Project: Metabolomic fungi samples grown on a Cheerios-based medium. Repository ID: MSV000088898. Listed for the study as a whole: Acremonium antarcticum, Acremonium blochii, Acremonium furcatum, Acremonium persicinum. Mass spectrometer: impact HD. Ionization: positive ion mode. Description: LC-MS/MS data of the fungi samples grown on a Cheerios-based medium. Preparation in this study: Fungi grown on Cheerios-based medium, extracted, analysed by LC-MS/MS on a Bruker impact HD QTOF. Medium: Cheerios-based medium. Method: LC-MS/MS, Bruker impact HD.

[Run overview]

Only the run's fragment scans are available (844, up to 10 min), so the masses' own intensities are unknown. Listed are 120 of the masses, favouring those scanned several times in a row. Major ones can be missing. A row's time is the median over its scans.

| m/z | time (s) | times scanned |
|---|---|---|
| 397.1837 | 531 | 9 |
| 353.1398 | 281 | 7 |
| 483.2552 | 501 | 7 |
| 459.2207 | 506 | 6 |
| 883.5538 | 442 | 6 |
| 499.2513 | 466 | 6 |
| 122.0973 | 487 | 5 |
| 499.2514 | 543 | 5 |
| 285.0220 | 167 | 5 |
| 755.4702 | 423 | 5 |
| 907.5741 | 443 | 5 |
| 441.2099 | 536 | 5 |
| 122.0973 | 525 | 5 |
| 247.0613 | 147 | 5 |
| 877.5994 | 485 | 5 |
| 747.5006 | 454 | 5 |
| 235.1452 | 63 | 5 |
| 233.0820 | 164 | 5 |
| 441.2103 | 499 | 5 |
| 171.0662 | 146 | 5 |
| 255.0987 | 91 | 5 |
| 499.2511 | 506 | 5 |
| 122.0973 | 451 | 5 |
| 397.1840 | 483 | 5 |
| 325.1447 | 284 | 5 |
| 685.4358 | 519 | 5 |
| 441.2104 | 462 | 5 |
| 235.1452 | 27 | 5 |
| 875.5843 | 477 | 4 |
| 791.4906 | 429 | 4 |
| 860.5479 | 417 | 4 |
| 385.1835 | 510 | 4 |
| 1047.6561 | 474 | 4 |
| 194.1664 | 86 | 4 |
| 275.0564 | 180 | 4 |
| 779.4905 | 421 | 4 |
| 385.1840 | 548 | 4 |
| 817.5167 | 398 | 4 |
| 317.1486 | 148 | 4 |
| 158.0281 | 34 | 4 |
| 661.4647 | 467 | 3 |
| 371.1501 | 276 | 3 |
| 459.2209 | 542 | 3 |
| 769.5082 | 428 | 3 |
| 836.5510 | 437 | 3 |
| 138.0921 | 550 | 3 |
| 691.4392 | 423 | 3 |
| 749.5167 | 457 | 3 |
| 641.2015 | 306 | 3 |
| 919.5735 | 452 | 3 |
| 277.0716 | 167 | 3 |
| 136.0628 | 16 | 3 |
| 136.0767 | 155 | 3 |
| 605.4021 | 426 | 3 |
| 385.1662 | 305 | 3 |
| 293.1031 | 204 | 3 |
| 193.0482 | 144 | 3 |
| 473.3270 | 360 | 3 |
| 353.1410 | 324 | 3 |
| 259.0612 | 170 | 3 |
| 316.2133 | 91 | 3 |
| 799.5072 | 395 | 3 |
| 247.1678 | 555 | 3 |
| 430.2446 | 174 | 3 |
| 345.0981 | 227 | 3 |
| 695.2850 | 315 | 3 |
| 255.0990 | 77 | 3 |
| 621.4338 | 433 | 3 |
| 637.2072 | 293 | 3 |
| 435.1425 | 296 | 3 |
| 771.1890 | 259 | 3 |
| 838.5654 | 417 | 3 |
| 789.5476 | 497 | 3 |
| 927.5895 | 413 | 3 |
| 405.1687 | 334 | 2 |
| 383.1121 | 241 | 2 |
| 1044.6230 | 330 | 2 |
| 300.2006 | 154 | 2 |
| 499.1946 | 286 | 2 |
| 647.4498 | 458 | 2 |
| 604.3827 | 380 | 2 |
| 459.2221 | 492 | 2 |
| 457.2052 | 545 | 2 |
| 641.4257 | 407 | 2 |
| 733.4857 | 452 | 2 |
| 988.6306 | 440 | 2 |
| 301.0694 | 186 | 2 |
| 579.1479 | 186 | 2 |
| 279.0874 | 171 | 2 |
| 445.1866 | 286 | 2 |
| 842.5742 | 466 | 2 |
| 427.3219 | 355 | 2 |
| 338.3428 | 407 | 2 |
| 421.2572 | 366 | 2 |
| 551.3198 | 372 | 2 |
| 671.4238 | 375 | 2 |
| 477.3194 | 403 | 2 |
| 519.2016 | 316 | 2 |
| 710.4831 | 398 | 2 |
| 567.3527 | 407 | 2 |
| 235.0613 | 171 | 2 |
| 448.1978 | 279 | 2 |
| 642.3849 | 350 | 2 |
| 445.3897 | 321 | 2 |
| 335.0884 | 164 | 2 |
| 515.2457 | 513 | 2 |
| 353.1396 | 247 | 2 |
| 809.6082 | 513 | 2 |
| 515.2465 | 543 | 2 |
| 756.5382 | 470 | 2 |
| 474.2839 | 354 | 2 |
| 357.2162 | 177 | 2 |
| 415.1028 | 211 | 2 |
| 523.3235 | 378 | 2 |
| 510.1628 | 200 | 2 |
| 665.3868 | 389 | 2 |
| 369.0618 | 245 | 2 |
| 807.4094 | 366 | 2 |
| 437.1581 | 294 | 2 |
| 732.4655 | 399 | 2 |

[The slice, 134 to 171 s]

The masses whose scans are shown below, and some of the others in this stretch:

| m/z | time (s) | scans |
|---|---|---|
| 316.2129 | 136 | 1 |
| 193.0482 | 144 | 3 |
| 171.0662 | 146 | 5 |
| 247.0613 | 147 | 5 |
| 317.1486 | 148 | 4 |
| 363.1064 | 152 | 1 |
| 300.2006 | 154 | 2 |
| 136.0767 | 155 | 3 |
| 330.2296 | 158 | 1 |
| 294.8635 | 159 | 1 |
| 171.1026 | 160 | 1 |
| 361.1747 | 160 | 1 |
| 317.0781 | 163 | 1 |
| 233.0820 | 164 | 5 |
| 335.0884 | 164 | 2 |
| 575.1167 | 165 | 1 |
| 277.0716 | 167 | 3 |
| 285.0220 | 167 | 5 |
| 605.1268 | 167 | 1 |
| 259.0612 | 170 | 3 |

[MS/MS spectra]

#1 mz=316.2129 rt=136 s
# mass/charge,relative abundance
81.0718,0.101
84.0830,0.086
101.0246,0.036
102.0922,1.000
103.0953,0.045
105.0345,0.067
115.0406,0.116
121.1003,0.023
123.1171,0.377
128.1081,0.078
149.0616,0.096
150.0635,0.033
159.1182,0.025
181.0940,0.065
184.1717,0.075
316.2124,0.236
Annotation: Fragments: 123.1171 C9H15+, 115.0406 C5H7O3+, 102.0922 C5H12NO+, 81.0718 C6H9+. Ion C16H30NO5+, likely [M+H]+ of C16H29NO5; structure open. Estimated probability 0.89.
Candidates for C16H29NO5 [M+H]+, with the chance of each: COC(=O)CCC(=O)OCCN1C(C)(C)CC(O)CC1(C)C, p=11%; CC1(C)CC(OC(=O)CCCC(=O)O)CC(C)(C)N1CCO (in silico), p=3%; COC(=O)CCC(=O)OC1CC(C)(C)N(CCO)C(C)(C)C1 (in silico), p=3%; not listed, p=83%

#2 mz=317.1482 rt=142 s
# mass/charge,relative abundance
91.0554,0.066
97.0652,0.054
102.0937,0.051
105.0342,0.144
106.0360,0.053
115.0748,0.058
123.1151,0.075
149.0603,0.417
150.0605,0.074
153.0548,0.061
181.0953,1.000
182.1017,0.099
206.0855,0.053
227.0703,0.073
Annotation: Ion formula probably C17H21N2O4+. The call may need more than this one scan. Some main peaks are unassigned, so the spectrum may be mixed.

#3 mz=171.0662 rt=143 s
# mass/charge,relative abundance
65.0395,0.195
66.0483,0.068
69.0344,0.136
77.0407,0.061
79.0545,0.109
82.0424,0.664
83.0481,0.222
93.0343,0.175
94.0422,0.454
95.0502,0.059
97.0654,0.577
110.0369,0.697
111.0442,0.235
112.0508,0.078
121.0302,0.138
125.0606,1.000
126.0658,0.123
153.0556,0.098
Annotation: Ion C8H11O4+, likely [M+H]+ of C8H10O4; structure open. Estimated probability 0.99.
Candidates for C8H10O4 [M+H]+, with the chance of each: Penicillic acid, C=C(C)C(=O)C(=CC(=O)O)OC, p=47%; 5-hydroxy-4-methoxy-5-prop-1-en-2-ylfuran-2-one, C=C(C)C1(O)OC(=O)C=C1OC, p=8%; Aspersclerotiorone G, C=C(OC)C1(O)OC(=O)C=C1C, p=6%; 3-methoxy-6,6-dimethylpyran-2,5-dione, COC1=CC(=O)C(C)(C)OC1=O, p=5%; not listed, p=34%

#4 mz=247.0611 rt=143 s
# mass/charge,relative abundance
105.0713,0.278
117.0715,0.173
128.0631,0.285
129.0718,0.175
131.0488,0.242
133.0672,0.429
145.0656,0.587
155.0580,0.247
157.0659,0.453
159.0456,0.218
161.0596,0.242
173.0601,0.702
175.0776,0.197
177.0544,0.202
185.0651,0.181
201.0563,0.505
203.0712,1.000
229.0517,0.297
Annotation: Ion C13H11O5+, likely [M+H]+ of C13H10O5; structure open. Estimated probability 0.82.

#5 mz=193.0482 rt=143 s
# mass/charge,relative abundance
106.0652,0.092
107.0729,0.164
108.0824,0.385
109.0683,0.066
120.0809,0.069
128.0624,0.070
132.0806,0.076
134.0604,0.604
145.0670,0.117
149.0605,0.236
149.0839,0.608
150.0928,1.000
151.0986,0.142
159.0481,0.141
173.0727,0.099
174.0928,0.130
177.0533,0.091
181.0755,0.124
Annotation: Comes out with scan 3, and together they fit one molecule, C8H10O4, as [M+H]+ there and [M+Na]+ here. Without that clue: Ion formula probably C10H9O4+. May be an in-source fragment. Some main peaks are unassigned, so the spectrum may be mixed.

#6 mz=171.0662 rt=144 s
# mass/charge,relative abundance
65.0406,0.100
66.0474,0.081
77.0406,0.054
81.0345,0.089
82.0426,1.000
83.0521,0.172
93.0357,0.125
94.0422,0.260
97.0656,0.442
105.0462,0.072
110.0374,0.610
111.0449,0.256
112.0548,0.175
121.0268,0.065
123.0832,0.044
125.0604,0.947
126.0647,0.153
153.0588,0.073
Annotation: Ion C8H11O4+, likely [M+H]+ of C8H10O4; structure open. Estimated probability 0.99.
Candidates for C8H10O4 [M+H]+, with the chance of each: Penicillic acid, C=C(C)C(=O)C(=CC(=O)O)OC, p=47%; 5-hydroxy-4-methoxy-5-prop-1-en-2-ylfuran-2-one, C=C(C)C1(O)OC(=O)C=C1OC, p=8%; Aspersclerotiorone G, C=C(OC)C1(O)OC(=O)C=C1C, p=6%; 3-methoxy-6,6-dimethylpyran-2,5-dione, COC1=CC(=O)C(C)(C)OC1=O, p=5%; not listed, p=34%

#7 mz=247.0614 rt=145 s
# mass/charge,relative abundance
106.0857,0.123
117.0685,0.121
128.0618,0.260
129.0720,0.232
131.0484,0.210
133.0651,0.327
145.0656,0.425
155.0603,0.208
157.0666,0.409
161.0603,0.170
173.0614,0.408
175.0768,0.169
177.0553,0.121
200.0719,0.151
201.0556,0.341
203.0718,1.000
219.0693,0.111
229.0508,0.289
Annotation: Losses from the precursor: H2O to 229.0508, CO2 to 203.0718, CH2O2 to 201.0556, C2H2O3 to 173.0614. Assigned ions: 203.0718 C12H11O3+, 145.0656 C10H9O+. Ion C13H11O5+, likely [M+H]+ of C13H10O5; structure open. Estimated probability 0.82.

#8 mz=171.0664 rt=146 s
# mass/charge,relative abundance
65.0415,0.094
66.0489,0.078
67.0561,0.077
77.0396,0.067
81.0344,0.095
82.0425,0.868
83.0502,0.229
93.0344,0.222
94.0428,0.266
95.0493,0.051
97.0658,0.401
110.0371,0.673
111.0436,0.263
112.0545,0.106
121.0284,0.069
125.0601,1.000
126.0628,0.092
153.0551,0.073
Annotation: Ion C8H11O4+, likely [M+H]+ of C8H10O4; structure open. Estimated probability 0.99.
Candidates for C8H10O4 [M+H]+, with the chance of each: Penicillic acid, C=C(C)C(=O)C(=CC(=O)O)OC, p=47%; 5-hydroxy-4-methoxy-5-prop-1-en-2-ylfuran-2-one, C=C(C)C1(O)OC(=O)C=C1OC, p=8%; Aspersclerotiorone G, C=C(OC)C1(O)OC(=O)C=C1C, p=6%; 3-methoxy-6,6-dimethylpyran-2,5-dione, COC1=CC(=O)C(C)(C)OC1=O, p=5%; not listed, p=34%

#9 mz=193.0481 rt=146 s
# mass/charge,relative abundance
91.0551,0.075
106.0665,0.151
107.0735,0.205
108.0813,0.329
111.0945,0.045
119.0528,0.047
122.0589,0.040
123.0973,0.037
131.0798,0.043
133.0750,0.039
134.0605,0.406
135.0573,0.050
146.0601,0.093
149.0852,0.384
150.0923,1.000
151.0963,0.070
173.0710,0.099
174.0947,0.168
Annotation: Appears at about the same time as scan 3, and together they fit one molecule, C8H10O4, as [M+H]+ there and [M+Na]+ here. From this scan alone: Ion formula probably C10H9O4+. A better scan would help confirm this. Some main peaks are unassigned, so the spectrum may be mixed.

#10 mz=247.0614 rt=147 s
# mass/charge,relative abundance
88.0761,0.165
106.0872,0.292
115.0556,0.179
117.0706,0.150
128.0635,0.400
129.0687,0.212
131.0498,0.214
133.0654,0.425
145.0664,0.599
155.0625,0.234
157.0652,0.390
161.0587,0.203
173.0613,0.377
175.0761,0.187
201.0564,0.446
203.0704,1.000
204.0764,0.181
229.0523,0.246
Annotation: Losses from the precursor: H2O to 229.0523, CO2 to 203.0704, CH2O2 to 201.0564, C2H2O3 to 173.0613. Ion C13H11O5+, likely [M+H]+ of C13H10O5; structure open. Estimated probability 0.82.

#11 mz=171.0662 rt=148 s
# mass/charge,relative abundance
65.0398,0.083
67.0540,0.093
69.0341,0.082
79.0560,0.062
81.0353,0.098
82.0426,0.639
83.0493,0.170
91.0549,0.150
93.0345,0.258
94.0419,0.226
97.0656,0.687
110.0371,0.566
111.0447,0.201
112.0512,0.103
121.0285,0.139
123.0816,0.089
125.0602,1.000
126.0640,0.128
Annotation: Ion C8H11O4+, likely [M+H]+ of C8H10O4; structure open. Estimated probability 0.99.
Candidates for C8H10O4 [M+H]+, with the chance of each: Penicillic acid, C=C(C)C(=O)C(=CC(=O)O)OC, p=46%; 5-hydroxy-4-methoxy-5-prop-1-en-2-ylfuran-2-one, C=C(C)C1(O)OC(=O)C=C1OC, p=8%; Aspersclerotiorone G, C=C(OC)C1(O)OC(=O)C=C1C, p=6%; 3-methoxy-6,6-dimethylpyran-2,5-dione, COC1=CC(=O)C(C)(C)OC1=O, p=5%; not listed, p=35%

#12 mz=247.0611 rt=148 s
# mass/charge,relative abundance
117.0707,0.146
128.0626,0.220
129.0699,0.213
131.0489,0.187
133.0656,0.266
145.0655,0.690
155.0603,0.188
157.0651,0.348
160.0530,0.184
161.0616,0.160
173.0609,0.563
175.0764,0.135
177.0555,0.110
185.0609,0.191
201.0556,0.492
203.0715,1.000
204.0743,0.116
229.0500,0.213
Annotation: Ion C13H11O5+, likely [M+H]+ of C13H10O5; structure open. Estimated probability 0.82.

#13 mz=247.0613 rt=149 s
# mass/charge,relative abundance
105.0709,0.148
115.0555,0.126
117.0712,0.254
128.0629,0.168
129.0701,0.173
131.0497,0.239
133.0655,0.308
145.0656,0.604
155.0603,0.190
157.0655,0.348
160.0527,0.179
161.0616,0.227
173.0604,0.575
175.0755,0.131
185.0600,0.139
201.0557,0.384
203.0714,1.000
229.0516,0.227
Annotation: Fragment formulas: 203.0714 C12H11O3+, 201.0557 C12H9O3+, 173.0604 C11H9O2+, 157.0655 C11H9O+, 145.0656 C10H9O+, 133.0655 C9H9O+. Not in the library, but it fragments like Alternariol (Cc1cc(O)cc2oc(=O)c3c(O)cc(O)cc3c12) offset by -12.0000 = -C. (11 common, 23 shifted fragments) So [M+H]+ of C13H10O5. The formula is firmer than the structure.

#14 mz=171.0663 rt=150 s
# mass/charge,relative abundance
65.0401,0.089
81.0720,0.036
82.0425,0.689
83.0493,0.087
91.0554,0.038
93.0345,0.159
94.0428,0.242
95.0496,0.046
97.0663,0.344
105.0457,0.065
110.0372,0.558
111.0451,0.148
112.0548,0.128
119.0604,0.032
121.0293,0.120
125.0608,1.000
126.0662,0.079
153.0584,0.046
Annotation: Fragments: 125.0608 C7H9O2+, 111.0451 C6H7O2+, 97.0663 C6H9O+, 93.0345 C6H5O+. Ion C8H11O4+, likely [M+H]+ of C8H10O4; structure open. Estimated probability 0.99.
Candidates for C8H10O4 [M+H]+, with the chance of each: Penicillic acid, C=C(C)C(=O)C(=CC(=O)O)OC, p=47%; 5-hydroxy-4-methoxy-5-prop-1-en-2-ylfuran-2-one, C=C(C)C1(O)OC(=O)C=C1OC, p=8%; Aspersclerotiorone G, C=C(OC)C1(O)OC(=O)C=C1C, p=6%; 3-methoxy-6,6-dimethylpyran-2,5-dione, COC1=CC(=O)C(C)(C)OC1=O, p=5%; not listed, p=34%

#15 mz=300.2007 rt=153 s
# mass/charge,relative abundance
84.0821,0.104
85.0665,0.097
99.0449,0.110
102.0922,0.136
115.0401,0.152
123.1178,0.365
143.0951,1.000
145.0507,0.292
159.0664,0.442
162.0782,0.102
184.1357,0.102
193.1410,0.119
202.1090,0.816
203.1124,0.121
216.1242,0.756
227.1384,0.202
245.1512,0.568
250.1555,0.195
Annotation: Low-mass fragments fit 84.0821 C5H10N+. Formula: undetermined. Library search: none.

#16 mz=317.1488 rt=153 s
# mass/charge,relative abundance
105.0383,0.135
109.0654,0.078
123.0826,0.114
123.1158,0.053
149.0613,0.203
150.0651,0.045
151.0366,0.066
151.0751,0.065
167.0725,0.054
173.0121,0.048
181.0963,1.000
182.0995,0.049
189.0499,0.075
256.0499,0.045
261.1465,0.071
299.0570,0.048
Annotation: Ion formula probably C17H21N2O4+. The call may need more than this one scan.

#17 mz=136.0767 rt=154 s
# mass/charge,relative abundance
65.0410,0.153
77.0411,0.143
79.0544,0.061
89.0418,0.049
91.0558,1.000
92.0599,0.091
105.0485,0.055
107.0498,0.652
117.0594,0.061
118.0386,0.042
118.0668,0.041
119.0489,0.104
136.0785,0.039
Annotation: The ion is C8H10NO+. Estimated probability 1.00.

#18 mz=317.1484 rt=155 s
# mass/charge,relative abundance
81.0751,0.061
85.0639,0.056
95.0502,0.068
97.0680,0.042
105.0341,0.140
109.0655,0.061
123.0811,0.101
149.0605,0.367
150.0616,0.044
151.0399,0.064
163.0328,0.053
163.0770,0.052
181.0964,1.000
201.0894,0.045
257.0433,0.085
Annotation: Ranked ion formulas (unconfirmed): C17H21N2O4+, score 0.09; C10H26N2O7P+, score 0.09. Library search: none.

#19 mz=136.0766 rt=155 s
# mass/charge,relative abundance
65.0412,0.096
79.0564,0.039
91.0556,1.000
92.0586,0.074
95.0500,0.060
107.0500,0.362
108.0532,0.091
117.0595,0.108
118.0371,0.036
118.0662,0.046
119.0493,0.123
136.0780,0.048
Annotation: The ion is C8H10NO+. Estimated probability 1.00.

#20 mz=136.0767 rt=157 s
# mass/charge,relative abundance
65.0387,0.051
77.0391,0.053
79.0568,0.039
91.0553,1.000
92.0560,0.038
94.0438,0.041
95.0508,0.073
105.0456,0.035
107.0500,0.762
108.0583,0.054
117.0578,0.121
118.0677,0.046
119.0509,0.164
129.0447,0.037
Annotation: The ion is C8H10NO+. Estimated probability 1.00.

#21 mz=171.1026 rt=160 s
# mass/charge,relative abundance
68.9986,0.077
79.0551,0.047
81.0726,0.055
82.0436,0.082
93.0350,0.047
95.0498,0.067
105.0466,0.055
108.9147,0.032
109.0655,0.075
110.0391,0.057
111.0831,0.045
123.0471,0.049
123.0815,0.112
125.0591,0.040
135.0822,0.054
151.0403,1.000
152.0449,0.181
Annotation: Ion formula probably C9H15O3+. The call may need more than this one scan. Some main peaks are unassigned, so the spectrum may be mixed.

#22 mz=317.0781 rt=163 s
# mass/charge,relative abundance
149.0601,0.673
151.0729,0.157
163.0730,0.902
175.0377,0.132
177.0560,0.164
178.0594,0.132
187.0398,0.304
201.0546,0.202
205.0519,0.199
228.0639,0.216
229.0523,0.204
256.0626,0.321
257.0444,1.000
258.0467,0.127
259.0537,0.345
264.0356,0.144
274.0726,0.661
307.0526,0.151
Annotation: Losses from the precursor: HNCO to 274.0726. Ion formula probably C12H17N2O6S+. A better scan would help confirm this. Estimated probability 0.67.

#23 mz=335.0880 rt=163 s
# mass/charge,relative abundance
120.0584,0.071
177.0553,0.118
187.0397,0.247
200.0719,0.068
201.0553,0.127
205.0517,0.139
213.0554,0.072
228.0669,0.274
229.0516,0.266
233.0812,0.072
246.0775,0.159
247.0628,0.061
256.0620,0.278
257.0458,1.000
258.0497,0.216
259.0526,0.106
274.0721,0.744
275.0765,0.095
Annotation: Reads as metal adduct ion. Estimated probability 0.59.

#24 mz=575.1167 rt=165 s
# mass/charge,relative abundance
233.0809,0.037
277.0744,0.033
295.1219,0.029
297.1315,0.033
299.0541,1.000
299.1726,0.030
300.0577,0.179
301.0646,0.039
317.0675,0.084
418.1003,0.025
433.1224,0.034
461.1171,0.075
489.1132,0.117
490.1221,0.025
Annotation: Ion C28H24NaO12+, likely [2M+Na]+ of C14H12O6; structure open. This ion alone may not settle the call. Estimated probability 0.92.

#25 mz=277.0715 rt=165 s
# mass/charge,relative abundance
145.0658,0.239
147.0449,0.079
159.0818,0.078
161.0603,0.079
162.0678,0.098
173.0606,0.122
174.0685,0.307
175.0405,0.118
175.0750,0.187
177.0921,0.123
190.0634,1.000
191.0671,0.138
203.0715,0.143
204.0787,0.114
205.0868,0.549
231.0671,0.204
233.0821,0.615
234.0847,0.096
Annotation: Appears at about the same time as scan 24, and the two masses fit one molecule, C14H12O6, as [2M+Na]+ there and [M+H]+ here. Level 2: C14H12O6 | [M+H]+ | COc1cc(O)c2c(c1)C1(OC2=O)C(=O)C(=O)CC1C

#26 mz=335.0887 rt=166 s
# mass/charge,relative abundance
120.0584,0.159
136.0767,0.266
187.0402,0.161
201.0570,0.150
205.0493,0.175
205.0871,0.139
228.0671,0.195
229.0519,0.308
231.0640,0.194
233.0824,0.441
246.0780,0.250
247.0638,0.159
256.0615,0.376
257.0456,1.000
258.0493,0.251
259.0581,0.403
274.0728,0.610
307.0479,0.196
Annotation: Reads as metal adduct ion. Estimated probability 0.59.

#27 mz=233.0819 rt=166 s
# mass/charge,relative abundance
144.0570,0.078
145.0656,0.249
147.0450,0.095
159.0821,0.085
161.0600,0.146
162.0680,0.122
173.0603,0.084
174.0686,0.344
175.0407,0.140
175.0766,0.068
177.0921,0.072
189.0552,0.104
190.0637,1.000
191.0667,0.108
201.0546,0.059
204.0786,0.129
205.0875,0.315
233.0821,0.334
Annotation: The ion is C13H13O4+. Estimated probability 1.00.

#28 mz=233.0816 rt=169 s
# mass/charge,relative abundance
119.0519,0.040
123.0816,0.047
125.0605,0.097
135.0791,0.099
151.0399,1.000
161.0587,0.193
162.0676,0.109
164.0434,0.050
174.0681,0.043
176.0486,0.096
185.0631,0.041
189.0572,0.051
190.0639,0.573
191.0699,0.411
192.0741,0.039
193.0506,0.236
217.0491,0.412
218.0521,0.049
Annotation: Ion formula probably C13H13O4+. Estimated probability 0.74.

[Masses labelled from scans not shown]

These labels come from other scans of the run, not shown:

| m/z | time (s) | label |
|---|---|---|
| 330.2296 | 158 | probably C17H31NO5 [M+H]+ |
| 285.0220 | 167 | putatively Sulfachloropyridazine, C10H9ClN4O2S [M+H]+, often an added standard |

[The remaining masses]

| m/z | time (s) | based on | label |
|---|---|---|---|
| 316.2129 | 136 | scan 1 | probably C16H29NO5 [M+H]+ |
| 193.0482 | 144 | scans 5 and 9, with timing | tentatively C10H9O4+ (the spectrum may be mixed), though it may just be [M+Na]+ of the molecule that gives 171.0662 (C8H10O4) |
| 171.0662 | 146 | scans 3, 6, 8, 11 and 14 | probably C8H10O4 [M+H]+ |
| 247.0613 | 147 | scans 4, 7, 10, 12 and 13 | probably C13H10O5 [M+H]+ |
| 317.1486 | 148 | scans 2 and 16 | tentatively C17H21N2O4+ (the spectrum may be mixed) |
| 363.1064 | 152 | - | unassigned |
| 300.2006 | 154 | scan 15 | unassigned |
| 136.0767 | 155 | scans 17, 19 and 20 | C8H10NO+ |
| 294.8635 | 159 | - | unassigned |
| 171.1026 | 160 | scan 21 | tentatively C9H15O3+ (the spectrum may be mixed) |
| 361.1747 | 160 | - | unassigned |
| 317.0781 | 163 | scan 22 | tentatively C12H17N2O6S+ |
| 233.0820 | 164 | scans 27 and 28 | C13H13O4+ |
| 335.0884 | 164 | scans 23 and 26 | probably a metal adduct ion |
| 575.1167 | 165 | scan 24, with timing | probably [2M+Na]+ of the molecule that gives 277.0716 (putatively COc1cc(O)c2c(c1)C1(OC2=O)C(=O)C(=O)CC1C) |
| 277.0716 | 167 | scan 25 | putatively COc1cc(O)c2c(c1)C1(OC2=O)C(=O)C(=O)CC1C, C14H12O6 [M+H]+ |
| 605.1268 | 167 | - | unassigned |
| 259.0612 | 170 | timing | probably [M+H-H2O]+ of the molecule that gives 277.0716 (putatively COc1cc(O)c2c(c1)C1(OC2=O)C(=O)C(=O)CC1C) |

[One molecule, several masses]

- At 167 s, 3 masses probably come from one molecule, putatively COc1cc(O)c2c(c1)C1(OC2=O)C(=O)C(=O)CC1C (C14H12O6): 277.0716 [M+H]+, 259.0612 [M+H-H2O]+ and 575.1167 [2M+Na]+.